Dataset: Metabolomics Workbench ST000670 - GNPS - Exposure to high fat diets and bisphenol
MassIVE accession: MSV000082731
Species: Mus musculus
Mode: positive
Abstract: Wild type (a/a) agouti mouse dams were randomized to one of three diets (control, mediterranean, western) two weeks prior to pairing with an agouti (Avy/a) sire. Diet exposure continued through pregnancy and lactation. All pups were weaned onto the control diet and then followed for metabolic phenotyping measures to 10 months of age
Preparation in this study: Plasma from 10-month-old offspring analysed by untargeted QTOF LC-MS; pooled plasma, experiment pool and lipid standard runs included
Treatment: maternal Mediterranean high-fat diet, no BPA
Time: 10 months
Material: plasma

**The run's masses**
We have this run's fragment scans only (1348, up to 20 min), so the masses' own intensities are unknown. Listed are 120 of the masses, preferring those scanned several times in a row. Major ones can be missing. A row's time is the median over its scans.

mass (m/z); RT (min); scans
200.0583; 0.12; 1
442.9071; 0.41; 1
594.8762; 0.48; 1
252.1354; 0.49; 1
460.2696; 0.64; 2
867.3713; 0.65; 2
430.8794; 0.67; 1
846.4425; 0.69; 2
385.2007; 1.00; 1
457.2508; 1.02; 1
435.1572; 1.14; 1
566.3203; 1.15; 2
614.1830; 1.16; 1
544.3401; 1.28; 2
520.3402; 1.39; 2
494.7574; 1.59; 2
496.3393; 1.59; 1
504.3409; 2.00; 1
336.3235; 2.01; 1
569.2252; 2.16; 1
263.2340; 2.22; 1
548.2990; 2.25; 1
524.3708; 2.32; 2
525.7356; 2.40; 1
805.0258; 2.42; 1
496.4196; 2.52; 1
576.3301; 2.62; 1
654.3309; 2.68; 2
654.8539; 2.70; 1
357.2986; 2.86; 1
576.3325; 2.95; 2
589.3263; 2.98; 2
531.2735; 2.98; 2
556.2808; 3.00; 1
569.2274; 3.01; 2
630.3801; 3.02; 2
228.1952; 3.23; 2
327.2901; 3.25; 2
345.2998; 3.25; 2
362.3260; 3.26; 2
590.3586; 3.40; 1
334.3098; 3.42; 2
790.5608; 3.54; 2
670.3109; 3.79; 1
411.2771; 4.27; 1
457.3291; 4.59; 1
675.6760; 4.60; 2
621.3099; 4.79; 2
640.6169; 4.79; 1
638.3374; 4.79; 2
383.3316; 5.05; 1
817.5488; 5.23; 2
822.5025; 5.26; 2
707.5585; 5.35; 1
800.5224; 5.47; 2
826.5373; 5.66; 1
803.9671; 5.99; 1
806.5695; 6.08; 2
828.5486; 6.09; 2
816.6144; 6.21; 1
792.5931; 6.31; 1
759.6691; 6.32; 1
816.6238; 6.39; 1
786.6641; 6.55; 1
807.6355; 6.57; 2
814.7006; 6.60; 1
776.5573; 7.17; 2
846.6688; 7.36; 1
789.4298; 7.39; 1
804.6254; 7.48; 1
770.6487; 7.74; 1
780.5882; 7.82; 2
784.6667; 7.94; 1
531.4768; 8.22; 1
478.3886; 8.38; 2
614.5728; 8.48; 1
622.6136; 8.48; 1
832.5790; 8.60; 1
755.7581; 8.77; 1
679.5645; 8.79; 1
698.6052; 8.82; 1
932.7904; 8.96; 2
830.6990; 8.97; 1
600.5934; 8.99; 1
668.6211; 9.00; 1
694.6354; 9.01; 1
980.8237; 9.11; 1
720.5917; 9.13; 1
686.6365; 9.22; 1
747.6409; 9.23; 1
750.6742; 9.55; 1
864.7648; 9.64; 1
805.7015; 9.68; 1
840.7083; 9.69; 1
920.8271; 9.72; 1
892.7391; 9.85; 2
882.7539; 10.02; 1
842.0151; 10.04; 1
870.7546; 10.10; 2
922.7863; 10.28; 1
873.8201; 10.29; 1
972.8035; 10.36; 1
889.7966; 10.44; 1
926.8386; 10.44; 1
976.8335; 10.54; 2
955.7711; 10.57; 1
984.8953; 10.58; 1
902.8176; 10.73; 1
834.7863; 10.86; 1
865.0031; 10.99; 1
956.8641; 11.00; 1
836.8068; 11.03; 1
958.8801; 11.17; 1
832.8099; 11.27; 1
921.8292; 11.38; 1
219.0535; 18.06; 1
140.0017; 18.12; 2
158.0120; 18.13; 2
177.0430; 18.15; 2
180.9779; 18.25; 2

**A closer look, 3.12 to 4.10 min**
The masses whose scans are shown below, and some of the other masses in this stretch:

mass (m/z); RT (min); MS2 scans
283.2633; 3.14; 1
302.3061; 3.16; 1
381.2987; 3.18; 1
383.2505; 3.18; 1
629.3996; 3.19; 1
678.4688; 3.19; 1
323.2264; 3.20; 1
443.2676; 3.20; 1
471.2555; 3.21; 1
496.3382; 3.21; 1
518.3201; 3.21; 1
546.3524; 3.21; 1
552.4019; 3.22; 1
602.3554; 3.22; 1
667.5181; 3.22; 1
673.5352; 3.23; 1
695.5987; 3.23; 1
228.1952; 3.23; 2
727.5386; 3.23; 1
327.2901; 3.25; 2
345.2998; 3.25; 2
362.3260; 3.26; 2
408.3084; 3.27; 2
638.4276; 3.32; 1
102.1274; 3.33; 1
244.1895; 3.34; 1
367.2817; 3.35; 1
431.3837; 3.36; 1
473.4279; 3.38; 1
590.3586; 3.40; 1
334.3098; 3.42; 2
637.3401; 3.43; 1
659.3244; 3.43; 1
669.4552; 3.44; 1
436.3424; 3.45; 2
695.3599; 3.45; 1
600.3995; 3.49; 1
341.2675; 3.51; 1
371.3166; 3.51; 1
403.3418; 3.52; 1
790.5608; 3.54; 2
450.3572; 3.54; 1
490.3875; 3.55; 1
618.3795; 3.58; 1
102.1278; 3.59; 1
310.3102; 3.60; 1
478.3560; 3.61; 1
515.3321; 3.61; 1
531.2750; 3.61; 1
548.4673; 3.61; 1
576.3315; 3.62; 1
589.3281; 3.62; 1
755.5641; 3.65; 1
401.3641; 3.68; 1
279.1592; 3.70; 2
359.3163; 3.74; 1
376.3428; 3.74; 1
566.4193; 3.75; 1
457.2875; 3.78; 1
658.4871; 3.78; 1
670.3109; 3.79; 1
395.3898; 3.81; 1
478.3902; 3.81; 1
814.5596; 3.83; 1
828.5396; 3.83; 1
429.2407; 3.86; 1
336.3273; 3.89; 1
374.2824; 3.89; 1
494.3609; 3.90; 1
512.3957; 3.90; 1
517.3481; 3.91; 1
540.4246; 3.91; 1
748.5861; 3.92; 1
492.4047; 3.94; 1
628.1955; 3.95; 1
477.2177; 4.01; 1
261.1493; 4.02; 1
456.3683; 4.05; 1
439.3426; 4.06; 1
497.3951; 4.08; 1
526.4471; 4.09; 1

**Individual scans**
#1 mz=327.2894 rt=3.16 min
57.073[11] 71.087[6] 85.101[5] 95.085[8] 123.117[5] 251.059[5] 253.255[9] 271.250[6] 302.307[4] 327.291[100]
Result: The ion is C20H39O3+.

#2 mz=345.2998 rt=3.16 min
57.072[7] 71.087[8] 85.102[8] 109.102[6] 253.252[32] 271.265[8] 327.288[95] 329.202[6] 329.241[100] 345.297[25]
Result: The ion is C20H41O4+. Estimated probability 1.00. Likely class: Glycerolipids.
Annotated peaks: m/z 85.102 C6H13+; m/z 109.102 C8H13+; m/z 253.252 C17H33O+; m/z 327.288 C20H39O3+; m/z 345.297 precursor

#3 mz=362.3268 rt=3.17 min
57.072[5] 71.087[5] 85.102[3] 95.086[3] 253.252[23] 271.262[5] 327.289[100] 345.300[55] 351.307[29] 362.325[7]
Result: Probably MG 17:0, C20H40O4, as [M+NH4]+. Estimated probability 0.82.
Annotated peaks: m/z 71.087 C5H11+; m/z 253.252 C17H33O+; m/z 271.262 C17H35O2+; m/z 327.289 C20H39O3+; m/z 345.300 C20H41O4+; m/z 362.325 precursor

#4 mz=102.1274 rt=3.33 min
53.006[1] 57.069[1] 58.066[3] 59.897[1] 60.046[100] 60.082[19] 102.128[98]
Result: Ion formula probably C6H16N+.

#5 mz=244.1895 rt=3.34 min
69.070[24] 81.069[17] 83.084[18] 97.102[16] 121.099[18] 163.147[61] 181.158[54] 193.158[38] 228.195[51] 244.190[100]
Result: The ion is C13H26NO3+. Estimated probability 0.99.
Annotated peaks: m/z 69.070 C5H9+; m/z 81.069 C6H9+; m/z 97.102 C7H13+; m/z 163.147 C12H19+; m/z 181.158 C12H21O+; m/z 244.190 precursor

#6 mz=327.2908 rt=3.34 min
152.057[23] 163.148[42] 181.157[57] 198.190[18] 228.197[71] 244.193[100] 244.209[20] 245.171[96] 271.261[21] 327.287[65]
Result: Ion formula probably C20H39O3+. A better scan would help confirm this. Some main peaks are unassigned, so the spectrum may be mixed.

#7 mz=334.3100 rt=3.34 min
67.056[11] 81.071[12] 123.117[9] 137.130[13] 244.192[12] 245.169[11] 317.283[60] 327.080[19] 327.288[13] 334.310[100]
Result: Ion formula probably C22H40NO+. Estimated probability 0.80.
Annotated peaks: m/z 81.071 C6H9+; m/z 123.117 C9H15+; m/z 317.283 C22H37O+; m/z 334.310 precursor

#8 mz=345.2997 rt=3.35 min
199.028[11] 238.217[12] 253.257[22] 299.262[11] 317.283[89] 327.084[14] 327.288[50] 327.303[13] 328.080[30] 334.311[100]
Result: Comes out with scan 3, and the two masses fit one molecule, C20H40O4, as [M+NH4]+ there and [M+H]+ here. The ion is then C20H41O4+.

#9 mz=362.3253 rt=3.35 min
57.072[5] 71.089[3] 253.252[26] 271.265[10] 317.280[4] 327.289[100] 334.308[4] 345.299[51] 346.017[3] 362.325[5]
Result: Probably MG 17:0, C20H40O4, as [M+NH4]+. Estimated probability 0.82.
Annotated peaks: m/z 253.252 C17H33O+; m/z 271.265 C17H35O2+; m/z 327.289 C20H39O3+; m/z 345.299 C20H41O4+; m/z 362.325 precursor

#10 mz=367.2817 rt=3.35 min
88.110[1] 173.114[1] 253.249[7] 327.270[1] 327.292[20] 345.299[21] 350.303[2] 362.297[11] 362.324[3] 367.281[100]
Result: The ion is C20H40NaO4+. Another ion of the same compound would help confirm this.

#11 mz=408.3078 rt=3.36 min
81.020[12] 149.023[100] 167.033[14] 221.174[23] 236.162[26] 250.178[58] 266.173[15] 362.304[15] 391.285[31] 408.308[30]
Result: Ion formula probably C24H42NO4+. A better scan would help confirm this. Estimated probability 0.83.
Structure candidates for C24H38O4 [M+NH4]+, most likely first: 29% Bis(2-ethylhexyl) terephthalate, CCCCC(CC)COC(=O)c1ccc(C(=O)OCC(CC)CCCC)cc1; 7% bis(2-ethylhexyl) benzene-1,3-dicarboxylate, CCCCC(CC)COC(=O)c1cccc(C(=O)OCC(CC)CCCC)c1; 4% dioctyl benzene-1,4-dicarboxylate, CCCCCCCCOC(=O)c1ccc(C(=O)OCCCCCCCC)cc1; 3% bis(6-methylheptyl) benzene-1,3-dicarboxylate, CC(C)CCCCCOC(=O)c1cccc(C(=O)OCCCCCC(C)C)c1; 3% dioctyl benzene-1,3-dicarboxylate, CCCCCCCCOC(=O)c1cccc(C(=O)OCCCCCCCC)c1; 54% not listed
Annotated peaks: m/z 149.023 C8H5O3+; m/z 167.033 C8H7O4+; m/z 221.174 C11H25O4+; m/z 362.304 C23H40NO2+; m/z 391.285 C24H39O4+; m/z 408.308 precursor

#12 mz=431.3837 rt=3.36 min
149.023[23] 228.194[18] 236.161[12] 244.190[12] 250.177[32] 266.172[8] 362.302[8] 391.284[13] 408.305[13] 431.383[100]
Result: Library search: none. Formula: undetermined.

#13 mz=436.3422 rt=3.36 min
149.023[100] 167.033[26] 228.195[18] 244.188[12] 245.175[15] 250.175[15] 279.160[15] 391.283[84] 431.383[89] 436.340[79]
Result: Ion formula probably C26H46NO4+. Estimated probability 0.66. Likely class: Benzene and substituted derivatives.
Annotated peaks: m/z 149.023 C8H5O3+; m/z 167.033 C8H7O4+; m/z 228.195 C13H26NO2+; m/z 245.175 C13H25O4+; m/z 279.160 C16H23O4+; m/z 391.283 C24H39O4+; m/z 436.340 precursor

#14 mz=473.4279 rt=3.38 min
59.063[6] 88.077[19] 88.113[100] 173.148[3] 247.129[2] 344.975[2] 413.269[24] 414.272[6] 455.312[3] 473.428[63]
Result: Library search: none. Formula: undetermined. By mass alone: 88.113 C5H14N+, 88.077 C4H10NO+.

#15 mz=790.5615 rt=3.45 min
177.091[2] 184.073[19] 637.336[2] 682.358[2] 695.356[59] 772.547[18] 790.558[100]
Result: Ion formula probably C42H81NO10P+. A better scan would help confirm this.

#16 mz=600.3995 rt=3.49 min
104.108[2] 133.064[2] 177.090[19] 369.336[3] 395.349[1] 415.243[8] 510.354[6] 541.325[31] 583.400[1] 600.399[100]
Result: Lipid LPC 22:1 (C30H60NO7P, [M+Na]+); chains and positions are not fixed. Estimated probability 0.91.
Annotated peaks: m/z 104.108 C5H14NO+; m/z 133.064 C9H9O+; m/z 177.090 C11H13O2+; m/z 369.336 C23H45O3+; m/z 395.349 C23H48NaO3+; m/z 541.325 C27H51NaO7P+; m/z 600.399 precursor

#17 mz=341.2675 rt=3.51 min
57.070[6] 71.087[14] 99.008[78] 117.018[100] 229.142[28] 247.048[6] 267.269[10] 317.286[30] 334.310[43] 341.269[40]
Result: Likely formula C20H36O4 ([M+H]+, ion C20H37O4+). Estimated probability 0.98. Likely class: Fatty Acyls.
Structure candidates for C20H36O4 [M+H]+, most likely first: 26% Bis(2-ethylhexyl), CCCCC(CC)COC(=O)C=CC(=O)OCC(CC)CCCC; 9% 2-Butenedioic acid (2Z)-, dioctyl ester, CCCCCCCCOC(=O)C=CC(=O)OCCCCCCCC; 6% 1-O-pentyl 4-O-undecyl (Z)-but-2-enedioate, CCCCCCCCCCCOC(=O)C=CC(=O)OCCCCC; 5% bis(6-methylheptyl) (Z)-but-2-enedioate, CC(C)CCCCCOC(=O)C=CC(=O)OCCCCCC(C)C; 5% bis(3-methyl-2-propan-2-ylbutyl) (Z)-but-2-enedioate, CC(C)C(COC(=O)C=CC(=O)OCC(C(C)C)C(C)C)C(C)C; 49% not listed
Annotated peaks: m/z 57.070 C4H9+; m/z 99.008 C4H3O3+; m/z 117.018 C4H5O4+; m/z 229.142 C12H21O4+; m/z 267.269 C18H35O+; m/z 341.269 precursor

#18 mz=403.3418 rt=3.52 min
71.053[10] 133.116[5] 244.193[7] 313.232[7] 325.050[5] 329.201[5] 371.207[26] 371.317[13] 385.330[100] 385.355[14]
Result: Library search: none. Ranked ion formulas (unconfirmed): C23H47O5+, score 0.83. The first would be C23H46O5 as [M+H]+. Assuming C23H47O5+: peaks explained: 385.330 C23H45O4+, 371.317 C22H43O4+. Precursor loses H2O to 385.330, CH4O to 371.317.

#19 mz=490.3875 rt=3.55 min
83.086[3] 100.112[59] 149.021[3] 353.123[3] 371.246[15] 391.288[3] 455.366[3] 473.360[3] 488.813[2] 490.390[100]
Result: Likely formula C30H51NO4 ([M+H]+, ion C30H52NO4+). Estimated probability 0.92. Likely class: Steroids and steroid derivatives.
Annotated peaks: m/z 83.086 C6H11+; m/z 100.112 C6H14N+; m/z 473.360 C30H49O4+; m/z 490.390 precursor

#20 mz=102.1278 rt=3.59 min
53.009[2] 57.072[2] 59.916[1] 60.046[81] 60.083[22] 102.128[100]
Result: Ion formula probably C6H16N+.

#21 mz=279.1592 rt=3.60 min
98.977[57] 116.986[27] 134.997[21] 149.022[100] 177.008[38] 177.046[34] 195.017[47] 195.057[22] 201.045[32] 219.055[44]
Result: Likely formula C16H22O4 ([M+H]+, ion C16H23O4+). Some main peaks are unassigned, so the spectrum may be mixed.

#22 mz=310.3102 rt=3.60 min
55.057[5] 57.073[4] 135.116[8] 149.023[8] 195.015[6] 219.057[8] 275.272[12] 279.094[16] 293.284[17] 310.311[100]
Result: The ion is C20H40NO+.

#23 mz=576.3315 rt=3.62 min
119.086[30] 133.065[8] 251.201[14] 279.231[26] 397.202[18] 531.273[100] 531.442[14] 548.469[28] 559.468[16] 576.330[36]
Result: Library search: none. Ranked ion formulas (unconfirmed): C35H46NO6+, score 0.10; C28H51NO9P+, score 0.09. Precursor loses C2H7N to 531.273. By mass alone: 119.086 C9H11+.

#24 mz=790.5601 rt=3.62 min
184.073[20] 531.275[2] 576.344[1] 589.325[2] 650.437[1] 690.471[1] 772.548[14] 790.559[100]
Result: Ion formula probably C42H81NO10P+. Estimated probability 0.90. Likely class: Glycerophospholipids.
Annotated peaks: m/z 184.073 C5H15NO4P+; m/z 650.437 C33H65NO9P+; m/z 690.471 C36H69NO9P+; m/z 772.548 C42H79NO9P+; m/z 790.559 precursor

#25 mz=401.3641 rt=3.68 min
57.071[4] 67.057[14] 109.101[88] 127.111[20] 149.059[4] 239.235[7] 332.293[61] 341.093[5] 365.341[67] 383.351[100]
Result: Likely formula C24H48O4 ([M+H]+, ion C24H49O4+). Estimated probability 0.97. Likely class: Fatty Acyls.
Annotated peaks: m/z 109.101 C8H13+; m/z 127.111 C8H15O+; m/z 239.235 C16H31O+; m/z 365.341 C24H45O2+; m/z 383.351 C24H47O3+

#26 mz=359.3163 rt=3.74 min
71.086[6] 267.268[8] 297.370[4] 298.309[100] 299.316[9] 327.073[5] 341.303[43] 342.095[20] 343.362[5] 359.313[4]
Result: The ion is C21H43O4+. A better scan would help confirm this.

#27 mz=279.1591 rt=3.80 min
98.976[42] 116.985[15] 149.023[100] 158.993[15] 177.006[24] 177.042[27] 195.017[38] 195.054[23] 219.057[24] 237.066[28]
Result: The ion is C16H23O4+. Possibly formed in the source. Some main peaks are unassigned, so the spectrum may be mixed.

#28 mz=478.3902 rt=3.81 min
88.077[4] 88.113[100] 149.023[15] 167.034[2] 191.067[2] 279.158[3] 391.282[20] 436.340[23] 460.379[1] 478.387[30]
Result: Ion formula probably C29H52NO4+.

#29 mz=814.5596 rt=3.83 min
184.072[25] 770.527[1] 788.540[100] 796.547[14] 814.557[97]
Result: Probably PC 36:4;O2, C44H80NO10P, as [M+H]+. Estimated probability 0.71.
Annotated peaks: m/z 184.072 C5H15NO4P+; m/z 788.540 C42H79NO10P+; m/z 796.547 C44H79NO9P+; m/z 814.557 precursor

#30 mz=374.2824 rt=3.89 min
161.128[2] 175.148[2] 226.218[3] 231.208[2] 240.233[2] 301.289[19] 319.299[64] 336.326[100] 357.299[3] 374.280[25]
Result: Ion formula probably C22H41KNO+. Another ion of the same compound would help confirm this.

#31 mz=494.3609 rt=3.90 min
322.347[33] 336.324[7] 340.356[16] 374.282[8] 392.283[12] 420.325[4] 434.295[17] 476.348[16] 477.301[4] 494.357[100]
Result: A weak lead: LPE O-20:1, C25H52NO6P, [M+H]+. A better scan would help confirm this. Estimated probability 0.69.
Annotated peaks: m/z 322.347 C22H44N+; m/z 336.324 C22H42NO+; m/z 340.356 C22H46NO+; m/z 374.282 C20H41NO3P+; m/z 420.325 C22H47NO4P+; m/z 476.348 C25H51NO5P+; m/z 494.357 precursor

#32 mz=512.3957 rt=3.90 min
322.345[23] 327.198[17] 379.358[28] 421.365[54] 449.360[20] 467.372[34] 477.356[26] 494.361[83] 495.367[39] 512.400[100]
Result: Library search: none. Ranked ion formulas (unconfirmed): C29H54NO6+, score 0.82. The first would be C29H50O6 as [M+NH4]+. Assuming C29H54NO6+: peaks explained: 477.356 C29H49O5+, 467.372 C28H51O5+, 449.360 C28H49O4+, 421.365 C27H49O3+, 379.358 C25H47O2+. Precursor loses H2O + NH3 to 477.356, CH3NO to 467.372.

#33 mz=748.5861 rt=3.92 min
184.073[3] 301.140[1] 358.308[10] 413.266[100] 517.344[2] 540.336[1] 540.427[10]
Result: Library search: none. Ranked ion formulas (unconfirmed): C41H83NO8P+, score 0.73. The first would be C41H82NO8P as [M+H]+.

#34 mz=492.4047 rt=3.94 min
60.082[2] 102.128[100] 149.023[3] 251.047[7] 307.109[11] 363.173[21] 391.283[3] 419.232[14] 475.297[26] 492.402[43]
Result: Ion formula probably C30H54NO4+. A better scan would help confirm this. Estimated probability 0.78.
Annotated peaks: m/z 102.128 C6H16N+; m/z 492.402 precursor

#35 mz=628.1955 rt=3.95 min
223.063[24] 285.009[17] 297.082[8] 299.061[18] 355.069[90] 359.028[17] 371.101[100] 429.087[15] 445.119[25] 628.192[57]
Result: Reads as siloxane background ion. Estimated probability 0.95.

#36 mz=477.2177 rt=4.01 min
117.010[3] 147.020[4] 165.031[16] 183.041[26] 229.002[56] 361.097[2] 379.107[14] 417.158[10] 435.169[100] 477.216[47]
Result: Ion formula probably C22H39O7P2+. Estimated probability 0.74. Likely class: Benzene and substituted derivatives.
Annotated peaks: m/z 147.020 C5H8O3P+; m/z 165.031 C5H10O4P+; m/z 229.002 C5H11O6P2+; m/z 379.107 C15H25O7P2+; m/z 417.158 C19H31O6P2+; m/z 435.169 C19H33O7P2+; m/z 477.216 precursor

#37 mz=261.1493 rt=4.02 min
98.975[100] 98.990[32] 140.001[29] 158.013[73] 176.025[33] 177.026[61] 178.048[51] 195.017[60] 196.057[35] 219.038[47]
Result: Ion formula probably C16H21O3+. Another ion of the same compound would help confirm this. Some main peaks are unassigned, so the spectrum may be mixed.

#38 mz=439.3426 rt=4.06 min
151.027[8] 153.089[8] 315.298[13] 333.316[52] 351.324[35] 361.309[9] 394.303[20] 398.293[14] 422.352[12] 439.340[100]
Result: The ion is C26H47O5+. Another ion of the same compound would help confirm this. Estimated probability 0.92.
Annotated peaks: m/z 333.316 C23H41O+; m/z 351.324 C23H43O2+; m/z 361.309 C24H41O2+; m/z 439.340 precursor

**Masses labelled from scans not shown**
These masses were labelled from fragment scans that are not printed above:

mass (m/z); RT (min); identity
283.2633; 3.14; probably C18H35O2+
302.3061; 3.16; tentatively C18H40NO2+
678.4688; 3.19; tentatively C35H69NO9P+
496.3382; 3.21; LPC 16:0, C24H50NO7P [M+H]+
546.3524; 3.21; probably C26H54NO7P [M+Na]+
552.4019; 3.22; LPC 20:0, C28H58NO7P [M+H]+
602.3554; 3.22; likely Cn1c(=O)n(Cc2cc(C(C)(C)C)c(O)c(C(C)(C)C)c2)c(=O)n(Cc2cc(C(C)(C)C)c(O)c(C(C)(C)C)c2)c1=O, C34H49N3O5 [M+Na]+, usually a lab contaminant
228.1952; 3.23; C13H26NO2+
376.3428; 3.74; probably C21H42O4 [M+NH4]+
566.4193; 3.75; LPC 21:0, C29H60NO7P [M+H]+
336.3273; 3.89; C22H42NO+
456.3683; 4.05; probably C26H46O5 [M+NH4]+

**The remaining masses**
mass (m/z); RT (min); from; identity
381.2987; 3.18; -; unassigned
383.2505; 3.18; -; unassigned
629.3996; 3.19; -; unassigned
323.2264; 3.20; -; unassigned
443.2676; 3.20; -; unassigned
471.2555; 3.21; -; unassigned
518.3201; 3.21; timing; probably [M+Na]+ of the molecule that gives 496.3382 (LPC 16:0)
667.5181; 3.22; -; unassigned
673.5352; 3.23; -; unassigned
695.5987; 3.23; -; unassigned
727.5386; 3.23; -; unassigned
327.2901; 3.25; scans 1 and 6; probably C20H39O3+
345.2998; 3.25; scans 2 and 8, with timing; probably [M+H]+ of the molecule that gives 362.3260 (likely MG 17:0)
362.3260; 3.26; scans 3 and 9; likely MG 17:0, C20H40O4 [M+NH4]+
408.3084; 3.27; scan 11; tentatively C24H42NO4+
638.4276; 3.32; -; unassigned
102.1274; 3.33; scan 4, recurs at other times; tentatively C6H16N+ (perhaps background, or a peak's tail)
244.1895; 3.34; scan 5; C13H26NO3+
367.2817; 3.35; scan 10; probably C20H40NaO4+
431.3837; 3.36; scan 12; unassigned
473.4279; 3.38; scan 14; unassigned
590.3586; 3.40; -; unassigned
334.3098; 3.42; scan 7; tentatively C22H40NO+
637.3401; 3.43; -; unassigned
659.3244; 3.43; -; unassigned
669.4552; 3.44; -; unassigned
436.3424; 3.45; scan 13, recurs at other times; tentatively C26H46NO4+ (perhaps background, or a peak's tail)
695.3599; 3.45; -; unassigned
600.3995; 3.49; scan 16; LPC 22:1, C30H60NO7P [M+Na]+
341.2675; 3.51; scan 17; probably C20H36O4 [M+H]+
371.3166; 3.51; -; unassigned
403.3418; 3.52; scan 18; unassigned
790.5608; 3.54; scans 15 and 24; tentatively C42H81NO10P+
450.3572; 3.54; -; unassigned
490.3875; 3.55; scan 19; probably C30H51NO4 [M+H]+
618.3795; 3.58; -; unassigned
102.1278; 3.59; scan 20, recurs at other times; tentatively C6H16N+ (perhaps background, or a peak's tail)
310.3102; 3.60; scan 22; probably C20H40NO+
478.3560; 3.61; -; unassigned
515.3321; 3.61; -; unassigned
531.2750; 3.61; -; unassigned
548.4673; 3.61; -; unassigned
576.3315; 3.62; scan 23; unassigned
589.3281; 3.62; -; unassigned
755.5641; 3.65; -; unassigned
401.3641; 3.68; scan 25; probably C24H48O4 [M+H]+
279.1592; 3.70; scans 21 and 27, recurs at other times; probably C16H22O4 [M+H]+ (the spectrum may be mixed) (perhaps background, or a peak's tail)
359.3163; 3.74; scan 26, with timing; probably [M+H]+ of the molecule that gives 376.3428 (C21H42O4)
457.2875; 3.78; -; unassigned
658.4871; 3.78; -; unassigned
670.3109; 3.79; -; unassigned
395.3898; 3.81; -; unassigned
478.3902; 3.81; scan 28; tentatively C29H52NO4+
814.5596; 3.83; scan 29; likely PC 36:4;O2, C44H80NO10P [M+H]+
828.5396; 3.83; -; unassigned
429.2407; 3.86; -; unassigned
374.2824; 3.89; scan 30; tentatively C22H41KNO+
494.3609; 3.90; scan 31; tentatively LPE O-20:1, C25H52NO6P [M+H]+
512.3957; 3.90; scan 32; unassigned
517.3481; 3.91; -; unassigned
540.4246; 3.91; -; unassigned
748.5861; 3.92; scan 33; unassigned
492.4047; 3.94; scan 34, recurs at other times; tentatively C30H54NO4+ (perhaps background, or a peak's tail)
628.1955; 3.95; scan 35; probably a siloxane background ion
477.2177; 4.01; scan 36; tentatively C22H39O7P2+
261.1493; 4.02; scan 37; tentatively C16H21O3+ (the spectrum may be mixed)
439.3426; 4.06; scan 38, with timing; probably [M+H]+ of the molecule that gives 456.3683 (C26H46O5)
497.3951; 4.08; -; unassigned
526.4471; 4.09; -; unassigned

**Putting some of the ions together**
- At 3.21 min, 2 masses probably come from one molecule, LPC 16:0 (C24H50NO7P): 496.3382 [M+H]+ and 518.3201 [M+Na]+.
- At 3.26 min, 2 masses probably come from one molecule, likely MG 17:0 (C20H40O4): 362.3260 [M+NH4]+ and 345.2998 [M+H]+.
- At 3.74 min, 2 masses probably come from one molecule, C21H42O4: 376.3428 [M+NH4]+ and 359.3163 [M+H]+.
- At 4.05 min, 2 masses probably come from one molecule, C26H46O5: 456.3683 [M+NH4]+ and 439.3426 [M+H]+.